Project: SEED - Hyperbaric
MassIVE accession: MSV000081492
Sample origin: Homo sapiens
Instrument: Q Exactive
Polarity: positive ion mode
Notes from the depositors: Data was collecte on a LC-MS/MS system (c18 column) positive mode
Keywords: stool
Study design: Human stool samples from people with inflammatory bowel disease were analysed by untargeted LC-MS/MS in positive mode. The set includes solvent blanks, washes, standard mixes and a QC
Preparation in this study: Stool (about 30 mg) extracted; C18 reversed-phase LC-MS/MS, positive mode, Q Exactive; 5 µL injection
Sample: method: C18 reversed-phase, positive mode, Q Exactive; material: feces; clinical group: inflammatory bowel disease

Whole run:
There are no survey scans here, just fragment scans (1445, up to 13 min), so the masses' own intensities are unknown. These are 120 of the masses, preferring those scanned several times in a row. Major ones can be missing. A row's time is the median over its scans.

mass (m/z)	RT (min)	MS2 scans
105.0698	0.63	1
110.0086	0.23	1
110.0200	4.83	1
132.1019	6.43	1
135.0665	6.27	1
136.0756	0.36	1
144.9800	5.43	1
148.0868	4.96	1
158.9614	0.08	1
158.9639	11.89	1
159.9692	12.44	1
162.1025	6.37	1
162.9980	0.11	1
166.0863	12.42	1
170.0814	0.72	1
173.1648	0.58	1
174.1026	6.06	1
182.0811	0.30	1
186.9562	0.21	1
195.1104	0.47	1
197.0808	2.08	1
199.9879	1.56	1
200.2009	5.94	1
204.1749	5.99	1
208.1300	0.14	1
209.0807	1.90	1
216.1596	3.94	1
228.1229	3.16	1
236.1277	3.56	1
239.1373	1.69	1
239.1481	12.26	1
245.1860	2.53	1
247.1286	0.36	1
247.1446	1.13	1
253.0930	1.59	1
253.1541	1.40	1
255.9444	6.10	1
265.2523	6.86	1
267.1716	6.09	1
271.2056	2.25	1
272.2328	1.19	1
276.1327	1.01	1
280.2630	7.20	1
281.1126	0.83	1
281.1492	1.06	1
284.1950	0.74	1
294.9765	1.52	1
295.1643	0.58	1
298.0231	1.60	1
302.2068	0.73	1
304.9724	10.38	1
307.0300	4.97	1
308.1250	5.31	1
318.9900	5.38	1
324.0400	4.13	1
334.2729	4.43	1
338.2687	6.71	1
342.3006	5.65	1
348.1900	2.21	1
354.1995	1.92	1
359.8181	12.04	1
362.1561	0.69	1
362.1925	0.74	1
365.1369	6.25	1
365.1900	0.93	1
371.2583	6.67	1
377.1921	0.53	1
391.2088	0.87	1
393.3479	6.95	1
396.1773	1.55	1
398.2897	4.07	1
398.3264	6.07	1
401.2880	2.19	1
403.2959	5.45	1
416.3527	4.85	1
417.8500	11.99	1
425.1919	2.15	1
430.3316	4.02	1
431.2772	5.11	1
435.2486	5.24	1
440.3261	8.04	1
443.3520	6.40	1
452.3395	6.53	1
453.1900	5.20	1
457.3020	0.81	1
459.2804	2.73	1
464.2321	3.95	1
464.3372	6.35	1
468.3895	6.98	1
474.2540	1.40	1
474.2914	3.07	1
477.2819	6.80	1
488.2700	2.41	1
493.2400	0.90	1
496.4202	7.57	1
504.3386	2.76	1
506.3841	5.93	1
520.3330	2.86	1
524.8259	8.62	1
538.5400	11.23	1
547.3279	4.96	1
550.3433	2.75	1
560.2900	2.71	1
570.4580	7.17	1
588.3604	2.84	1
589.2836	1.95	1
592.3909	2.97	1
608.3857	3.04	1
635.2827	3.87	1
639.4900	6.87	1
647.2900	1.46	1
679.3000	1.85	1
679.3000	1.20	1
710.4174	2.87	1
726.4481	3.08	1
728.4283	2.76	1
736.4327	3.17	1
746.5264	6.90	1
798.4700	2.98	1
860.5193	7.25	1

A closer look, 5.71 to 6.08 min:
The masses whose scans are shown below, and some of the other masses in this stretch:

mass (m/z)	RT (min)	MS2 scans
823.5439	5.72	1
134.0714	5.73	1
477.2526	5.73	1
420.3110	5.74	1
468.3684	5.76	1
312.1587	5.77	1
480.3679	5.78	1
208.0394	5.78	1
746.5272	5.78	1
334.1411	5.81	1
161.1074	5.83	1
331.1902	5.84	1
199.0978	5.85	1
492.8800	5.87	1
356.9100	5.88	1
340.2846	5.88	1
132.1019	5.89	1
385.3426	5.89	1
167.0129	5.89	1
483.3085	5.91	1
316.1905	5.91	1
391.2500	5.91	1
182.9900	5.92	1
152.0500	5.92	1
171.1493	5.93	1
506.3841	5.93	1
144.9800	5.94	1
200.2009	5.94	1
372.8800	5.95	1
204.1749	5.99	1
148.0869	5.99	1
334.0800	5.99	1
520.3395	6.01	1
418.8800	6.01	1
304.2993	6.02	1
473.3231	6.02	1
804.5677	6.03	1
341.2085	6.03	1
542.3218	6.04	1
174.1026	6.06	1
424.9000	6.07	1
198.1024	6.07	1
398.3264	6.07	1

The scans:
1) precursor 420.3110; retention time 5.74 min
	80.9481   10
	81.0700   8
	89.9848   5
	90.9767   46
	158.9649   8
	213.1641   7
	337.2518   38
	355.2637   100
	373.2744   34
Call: Composition C25H42NO4+; not identified further. Confidence 1.00.
Peaks: 81.0700 C6H9+; 213.1641 C16H21+; 337.2518 C24H33O+; 355.2637 C24H35O2+; 373.2744 C24H37O3+ (CH5NO lost)

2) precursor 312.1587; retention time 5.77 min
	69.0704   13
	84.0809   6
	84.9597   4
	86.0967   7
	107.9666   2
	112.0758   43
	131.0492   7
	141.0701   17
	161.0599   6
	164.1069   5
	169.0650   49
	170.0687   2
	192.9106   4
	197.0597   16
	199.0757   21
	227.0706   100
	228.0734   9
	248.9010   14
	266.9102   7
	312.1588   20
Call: [M+H]+ of C19H21NO3, probably Piperettine, O=C(C=CC=CC=Cc1ccc2c(c1)OCO2)N1CCCCC1. Confidence 0.72.
Ranked candidates for C19H21NO3 [M+H]+: Piperettine, O=C(C=CC=CC=Cc1ccc2c(c1)OCO2)N1CCCCC1, p=72%; other, p=28%
Peaks: 69.0704 C5H9+; 84.0809 C5H10N+ tetrahydropyridinium (piperidine type); 86.0967 C5H12N+ (*N1CCCCC1); 112.0758 C6H10NO+ (*C(=O)N1CCCCC1); 131.0492 C9H7O+; 141.0701 C11H9+; 161.0599 C10H9O2+; 164.1069 C10H14NO+ (*C=CC=CC(=O)N1CCCCC1); 169.0650 C12H9O+; 197.0597 C13H9O2+; 199.0757 C13H11O2+ (*C=CC=CC=Cc1ccc2c(c1)OCO2); 227.0706 C14H11O3+ (*C(=O)C=CC=CC=Cc1ccc2c(c1)OCO2); 312.1588 C19H22NO3+ precursor

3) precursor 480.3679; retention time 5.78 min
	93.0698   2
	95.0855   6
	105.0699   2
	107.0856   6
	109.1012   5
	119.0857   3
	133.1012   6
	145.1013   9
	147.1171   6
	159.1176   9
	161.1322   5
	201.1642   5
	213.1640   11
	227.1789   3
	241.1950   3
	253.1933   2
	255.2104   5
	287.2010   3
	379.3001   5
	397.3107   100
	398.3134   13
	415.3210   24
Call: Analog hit: trihydroxycholestanoic acid | CC(CCCC(C)C1CCC2C3C(O)CC4CC(O)CCC4(C)C3CC(O)C12C)C(=O)O | [M+NH4]+ | delta +12.0000 | +C. (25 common, 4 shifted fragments) That gives C28H46O5 ([M+NH4]+). Treat the relationship as a lead only.
Peaks: 93.0698 C7H9+; 95.0855 C7H11+; 105.0699 C8H9+; 107.0856 C8H11+; 109.1012 C8H13+; 119.0857 C9H11+; 133.1012 C10H13+; 145.1013 C11H13+; 147.1171 C11H15+; 159.1176 C12H15+; 161.1322 C12H17+; 201.1642 C15H21+; 213.1640 C16H21+; 227.1789 C17H23+; 241.1950 C18H25+; 255.2104 C19H27+; 379.3001 C27H39O+; 397.3107 C27H41O2+; 415.3210 C27H43O3+

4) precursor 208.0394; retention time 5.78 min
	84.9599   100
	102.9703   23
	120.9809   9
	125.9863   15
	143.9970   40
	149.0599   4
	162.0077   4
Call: Reads as calcium adduct ion (CaC7H10N3O2+). Confidence 0.80.

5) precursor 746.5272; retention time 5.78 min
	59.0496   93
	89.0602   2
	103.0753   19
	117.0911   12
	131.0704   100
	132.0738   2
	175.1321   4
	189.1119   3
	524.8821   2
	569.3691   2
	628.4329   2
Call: Likely formula C36H72O14 ([M+NH4]+, ion C36H76NO14+). Confidence 0.94.
Ranked candidates for C36H72O14 [M+NH4]+: CC(O)COC(C)COC(C)COC(C)COC(C)COC(C)COC(C)COC(C)COC(C)COC(C)COC(C)COCCC(=O)O, p=16%; other, p=84%
Peaks: 59.0496 C3H7O+; 103.0753 C5H11O2+; 117.0911 C6H13O2+; 131.0704 C6H11O3+

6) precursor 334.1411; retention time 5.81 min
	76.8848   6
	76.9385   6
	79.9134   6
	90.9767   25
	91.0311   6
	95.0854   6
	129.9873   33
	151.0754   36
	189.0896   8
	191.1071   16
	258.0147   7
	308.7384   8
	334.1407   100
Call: Appears at about the same time as scan 2, and the two masses fit one molecule, C19H21NO3, as [M+H]+ there and [M+Na]+ here. That would make the ion C19H21NNaO3+.

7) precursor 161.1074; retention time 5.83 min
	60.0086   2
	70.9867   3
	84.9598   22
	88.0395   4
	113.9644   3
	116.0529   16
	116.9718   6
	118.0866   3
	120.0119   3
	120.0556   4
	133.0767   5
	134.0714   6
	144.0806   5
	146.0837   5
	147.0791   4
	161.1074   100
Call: Likely formula C10H12N2 ([M+H]+, ion C10H13N2+).

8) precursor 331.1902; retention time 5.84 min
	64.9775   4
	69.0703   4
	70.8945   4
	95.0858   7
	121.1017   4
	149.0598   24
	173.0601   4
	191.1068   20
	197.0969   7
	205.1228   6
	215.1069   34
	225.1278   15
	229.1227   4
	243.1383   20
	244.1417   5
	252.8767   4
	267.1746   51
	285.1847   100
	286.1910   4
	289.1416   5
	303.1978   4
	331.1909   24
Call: Level 3: C20H26O4 | [M+H]+ | carnosol or isomer | CC(C)c1cc2c(c(O)c1O)C13CCCC(C)(C)C1CC2OC3=O.
Peaks: 149.0598 C9H9O2+; 173.0601 C11H9O2+; 191.1068 C12H15O2+; 197.0969 C14H13O+; 205.1228 C13H17O2+; 215.1069 C14H15O2+; 225.1278 C16H17O+; 229.1227 C15H17O2+; 243.1383 C16H19O2+ (C4H8O2 lost); 267.1746 C19H23O+ (CH2O2 + H2O lost); 285.1847 C19H25O2+ (CH2O2 lost); 331.1909 C20H27O4+ precursor

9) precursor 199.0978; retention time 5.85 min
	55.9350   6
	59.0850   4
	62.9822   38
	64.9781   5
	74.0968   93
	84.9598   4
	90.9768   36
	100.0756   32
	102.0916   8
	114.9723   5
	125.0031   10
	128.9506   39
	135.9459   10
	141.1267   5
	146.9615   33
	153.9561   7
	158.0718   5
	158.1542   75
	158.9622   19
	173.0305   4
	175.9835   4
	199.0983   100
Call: Formula: undetermined. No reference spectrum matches.

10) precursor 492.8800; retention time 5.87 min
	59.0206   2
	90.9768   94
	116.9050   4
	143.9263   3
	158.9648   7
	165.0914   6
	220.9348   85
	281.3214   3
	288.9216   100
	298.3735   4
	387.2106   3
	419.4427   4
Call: Likely inorganic or metal-containing ion. Confidence 0.80.

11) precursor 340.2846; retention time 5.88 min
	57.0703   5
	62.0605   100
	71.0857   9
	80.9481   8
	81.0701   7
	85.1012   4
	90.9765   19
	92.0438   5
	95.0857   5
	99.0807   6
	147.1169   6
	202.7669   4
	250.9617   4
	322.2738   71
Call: Likely formula C20H37NO3 ([M+H]+, ion C20H38NO3+). Confidence 0.95.
Peaks: 57.0703 C4H9+; 62.0605 C2H8NO+; 71.0857 C5H11+; 81.0701 C6H9+; 85.1012 C6H13+; 95.0857 C7H11+; 99.0807 C6H11O+; 147.1169 C11H15+; 322.2738 C20H36NO2+ (H2O lost)

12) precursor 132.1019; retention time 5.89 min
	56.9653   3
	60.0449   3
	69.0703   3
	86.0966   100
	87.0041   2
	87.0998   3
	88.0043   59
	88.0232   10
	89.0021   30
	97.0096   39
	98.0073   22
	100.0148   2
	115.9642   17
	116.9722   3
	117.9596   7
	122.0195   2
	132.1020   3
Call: Tentatively Leucine, CC(C)CC(N)C(=O)O or a related isomer (C6H13NO2, [M+H]+). Much of the strong signal is not assigned to this ion.

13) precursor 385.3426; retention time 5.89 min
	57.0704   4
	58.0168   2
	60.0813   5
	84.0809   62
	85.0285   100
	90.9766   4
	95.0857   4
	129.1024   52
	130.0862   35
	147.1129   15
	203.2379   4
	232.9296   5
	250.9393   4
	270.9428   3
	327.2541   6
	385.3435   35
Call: Likely Lys-C16:0, CCCCCCCCCCCCCCCC(=O)NC(CCCCN)C(=O)O or a close isomer (C22H44N2O3, [M+H]+). Confidence 0.71. Likely class: Carboxylic acids and derivatives.
Peaks: 57.0704 C4H9+; 60.0813 C3H10N+; 84.0809 C5H10N+; 85.0285 C4H5O2+; 129.1024 C6H13N2O+; 130.0862 C6H12NO2+; 147.1129 C6H15N2O2+; 385.3435 C22H45N2O3+ precursor

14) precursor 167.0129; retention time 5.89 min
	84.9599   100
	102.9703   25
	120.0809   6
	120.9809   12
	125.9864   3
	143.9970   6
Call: Likely inorganic or metal-containing ion. Confidence 0.80.

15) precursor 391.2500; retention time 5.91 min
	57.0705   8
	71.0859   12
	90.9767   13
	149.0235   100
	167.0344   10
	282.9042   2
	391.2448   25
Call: By mass alone: 71.0859 C5H11+, 57.0705 C4H9+. Formula: undetermined. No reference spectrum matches.

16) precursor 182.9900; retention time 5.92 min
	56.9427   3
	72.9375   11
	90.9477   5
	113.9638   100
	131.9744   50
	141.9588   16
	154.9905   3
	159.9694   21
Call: Likely inorganic or metal-containing ion. Confidence 0.80.

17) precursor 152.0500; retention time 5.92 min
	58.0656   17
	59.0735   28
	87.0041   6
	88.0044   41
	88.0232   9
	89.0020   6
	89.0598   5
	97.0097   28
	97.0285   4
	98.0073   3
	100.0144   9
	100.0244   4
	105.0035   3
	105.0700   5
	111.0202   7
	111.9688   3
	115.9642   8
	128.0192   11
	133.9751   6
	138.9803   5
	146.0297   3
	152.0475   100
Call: By mass alone: 89.0598 C4H9O2+, 58.0656 C3H8N+. Formula: undetermined. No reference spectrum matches.

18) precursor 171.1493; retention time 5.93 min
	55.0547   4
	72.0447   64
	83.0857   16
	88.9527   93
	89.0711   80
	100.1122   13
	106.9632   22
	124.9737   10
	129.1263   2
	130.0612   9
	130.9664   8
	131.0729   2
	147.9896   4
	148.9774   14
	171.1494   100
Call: Likely formula C9H18N2O ([M+H]+, ion C9H19N2O+). Confidence 0.87.
Ranked candidates for C9H18N2O [M+H]+: 3-Cyclohexyl-1,1-dimethylurea, CN(C)C(=O)NC1CCCCC1, p=32%; 1-Cyclohexyl-3-ethylurea, CCNC(=O)NC1CCCCC1, p=4%; other, p=64%
Peaks: 72.0447 C3H6NO+ (C6H13N lost); 83.0857 C6H11+ (C3H8N2O lost); 89.0711 C3H9N2O+ (C6H10 lost); 100.1122 C6H14N+ (C3H5NO lost); 171.1494 C9H19N2O+ precursor

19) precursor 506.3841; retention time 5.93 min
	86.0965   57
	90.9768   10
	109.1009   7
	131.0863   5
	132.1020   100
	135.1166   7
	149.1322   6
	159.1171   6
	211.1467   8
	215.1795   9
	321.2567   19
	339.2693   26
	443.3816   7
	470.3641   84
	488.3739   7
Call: Likely formula C30H51NO5 ([M+H]+, ion C30H52NO5+). Confidence 0.96.
Ranked candidates for C30H51NO5 [M+H]+: leucinodeoxycholic acid, CC(C)CC(NC(=O)CCC(C)C1CCC2C3CCC4CC(O)CCC4(C)C3CC(O)C12C)C(=O)O, p=49%; Ile-DCA, CCC(C)C(NC(=O)CCC(C)C1CCC2C3CCC4CC(O)CCC4(C)C3CC(O)C12C)C(=O)O, p=11%; Leucine conjugated chenodeoxycholic acid, CC(C)CC(NC(=O)CCC(C)C1CCC2C3C(O)CC4CC(O)CCC4(C)C3CCC12C)C(=O)O, p=3%; other, p=37%
Peaks: 86.0965 C5H12N+; 109.1009 C8H13+; 131.0863 C10H11+; 132.1020 C6H14NO2+; 135.1166 C10H15+; 149.1322 C11H17+; 159.1171 C12H15+; 215.1795 C16H23+; 470.3641 C30H48NO3+ (2 H2O lost); 488.3739 C30H50NO4+ (H2O lost)

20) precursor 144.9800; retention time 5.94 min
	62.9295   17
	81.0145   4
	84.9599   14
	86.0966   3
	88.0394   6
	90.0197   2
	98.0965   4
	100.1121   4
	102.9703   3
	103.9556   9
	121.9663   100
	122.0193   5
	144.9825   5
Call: Likely inorganic or metal-containing ion. Confidence 0.80.

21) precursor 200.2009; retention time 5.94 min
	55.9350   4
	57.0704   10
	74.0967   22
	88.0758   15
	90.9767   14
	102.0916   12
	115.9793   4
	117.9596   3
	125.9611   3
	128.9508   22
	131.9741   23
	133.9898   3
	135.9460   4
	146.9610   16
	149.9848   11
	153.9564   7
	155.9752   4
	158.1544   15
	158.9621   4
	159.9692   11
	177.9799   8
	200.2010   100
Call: Composition C12H26NO+; not identified further. This scan alone may not settle the call.

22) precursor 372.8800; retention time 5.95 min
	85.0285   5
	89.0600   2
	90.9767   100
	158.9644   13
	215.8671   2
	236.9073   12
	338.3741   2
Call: Likely inorganic or metal-containing ion. Confidence 0.80.

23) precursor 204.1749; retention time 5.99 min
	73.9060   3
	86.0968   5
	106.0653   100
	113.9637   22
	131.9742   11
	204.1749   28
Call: Composition C14H22N+; not identified further. Confidence 0.99.
Peaks: 86.0968 C5H12N+; 106.0653 C7H8N+ (C7H14 lost); 204.1749 C14H22N+ precursor

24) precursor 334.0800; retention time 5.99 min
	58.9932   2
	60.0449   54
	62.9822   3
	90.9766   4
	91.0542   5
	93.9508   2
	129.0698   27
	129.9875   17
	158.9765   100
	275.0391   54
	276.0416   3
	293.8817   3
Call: By mass alone: 129.0698 C10H9+, 60.0449 C2H6NO+. Formula: undetermined. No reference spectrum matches.

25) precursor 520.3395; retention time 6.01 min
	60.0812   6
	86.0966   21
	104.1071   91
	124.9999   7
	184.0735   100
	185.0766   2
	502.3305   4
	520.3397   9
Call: Fragments are those of a lysophosphatidylcholine. Mass fits LPC 18:2, C26H50NO7P, as [M+H]+. Double-bond position and branching are not determined.
Peaks: 60.0812 C3H10N+; 86.0966 C5H12N+; 104.1071 C5H14NO+; 124.9999 C2H6O4P+; 184.0735 C5H15NO4P+; 502.3305 C26H49NO6P+ (H2O lost); 520.3397 C26H51NO7P+ precursor

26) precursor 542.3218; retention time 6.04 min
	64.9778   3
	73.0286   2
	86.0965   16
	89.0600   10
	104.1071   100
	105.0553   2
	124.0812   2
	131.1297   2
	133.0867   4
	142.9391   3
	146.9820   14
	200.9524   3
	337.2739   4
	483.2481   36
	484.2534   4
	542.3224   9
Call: Comes out with scan 25, and together they fit one molecule, C26H50NO7P, as [M+H]+ there and [M+Na]+ here. The ion is then C26H50NNaO7P+.
Peaks: 86.0965 C5H12N+; 104.1071 C5H14NO+; 146.9820 C2H5NaO4P+; 483.2481 C23H41NaO7P+ (C3H9N lost); 542.3224 C26H50NNaO7P+ precursor

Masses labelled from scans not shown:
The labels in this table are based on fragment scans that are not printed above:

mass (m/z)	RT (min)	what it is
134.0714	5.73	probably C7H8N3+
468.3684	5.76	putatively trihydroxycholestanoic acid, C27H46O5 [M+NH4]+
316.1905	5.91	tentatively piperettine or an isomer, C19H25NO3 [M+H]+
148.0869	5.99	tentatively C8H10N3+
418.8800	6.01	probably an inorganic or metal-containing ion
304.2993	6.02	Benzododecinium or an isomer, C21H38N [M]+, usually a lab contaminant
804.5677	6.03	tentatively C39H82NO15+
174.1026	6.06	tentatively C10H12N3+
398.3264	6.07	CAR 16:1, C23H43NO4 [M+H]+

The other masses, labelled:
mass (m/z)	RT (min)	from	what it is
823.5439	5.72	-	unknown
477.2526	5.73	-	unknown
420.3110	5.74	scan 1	C25H42NO4+
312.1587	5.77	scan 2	likely Piperettine, C19H21NO3 [M+H]+
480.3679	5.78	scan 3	probably C28H46O5 [M+NH4]+
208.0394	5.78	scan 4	probably a calcium adduct ion
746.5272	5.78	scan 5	probably C36H72O14 [M+NH4]+
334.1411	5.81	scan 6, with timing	probably [M+Na]+ of the molecule that gives 312.1587 (likely Piperettine)
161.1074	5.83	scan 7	probably C10H12N2 [M+H]+
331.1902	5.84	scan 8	tentatively carnosol or an isomer, C20H26O4 [M+H]+
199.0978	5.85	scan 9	unknown
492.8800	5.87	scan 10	probably an inorganic or metal-containing ion
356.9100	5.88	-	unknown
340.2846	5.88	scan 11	probably C20H37NO3 [M+H]+
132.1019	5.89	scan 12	tentatively Leucine or an isomer, C6H13NO2 [M+H]+ (the spectrum may be mixed)
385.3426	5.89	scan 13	likely Lys-C16:0 or an isomer, C22H44N2O3 [M+H]+
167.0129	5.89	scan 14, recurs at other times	probably an inorganic or metal-containing ion (perhaps background, or a peak's tail)
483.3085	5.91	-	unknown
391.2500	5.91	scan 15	unknown
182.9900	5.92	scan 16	probably an inorganic or metal-containing ion
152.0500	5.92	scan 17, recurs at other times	unknown (perhaps background, or a peak's tail)
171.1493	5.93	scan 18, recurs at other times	probably C9H18N2O [M+H]+ (perhaps background, or a peak's tail)
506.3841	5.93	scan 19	probably C30H51NO5 [M+H]+
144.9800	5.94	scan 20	probably an inorganic or metal-containing ion
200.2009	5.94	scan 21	probably C12H26NO+
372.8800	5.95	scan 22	probably an inorganic or metal-containing ion
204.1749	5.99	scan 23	C14H22N+
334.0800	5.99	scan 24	unknown
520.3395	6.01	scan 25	LPC 18:2, C26H50NO7P [M+H]+
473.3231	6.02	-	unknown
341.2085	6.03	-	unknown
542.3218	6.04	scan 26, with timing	probably [M+Na]+ of the molecule that gives 520.3395 (LPC 18:2)
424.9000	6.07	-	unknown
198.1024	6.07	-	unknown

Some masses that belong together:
- At 5.77 min, 2 masses probably come from one molecule, likely Piperettine (C19H21NO3): 312.1587 [M+H]+ and 334.1411 [M+Na]+.
- At 6.01 min, 2 masses probably come from one molecule, LPC 18:2 (C26H50NO7P): 520.3395 [M+H]+ and 542.3218 [M+Na]+.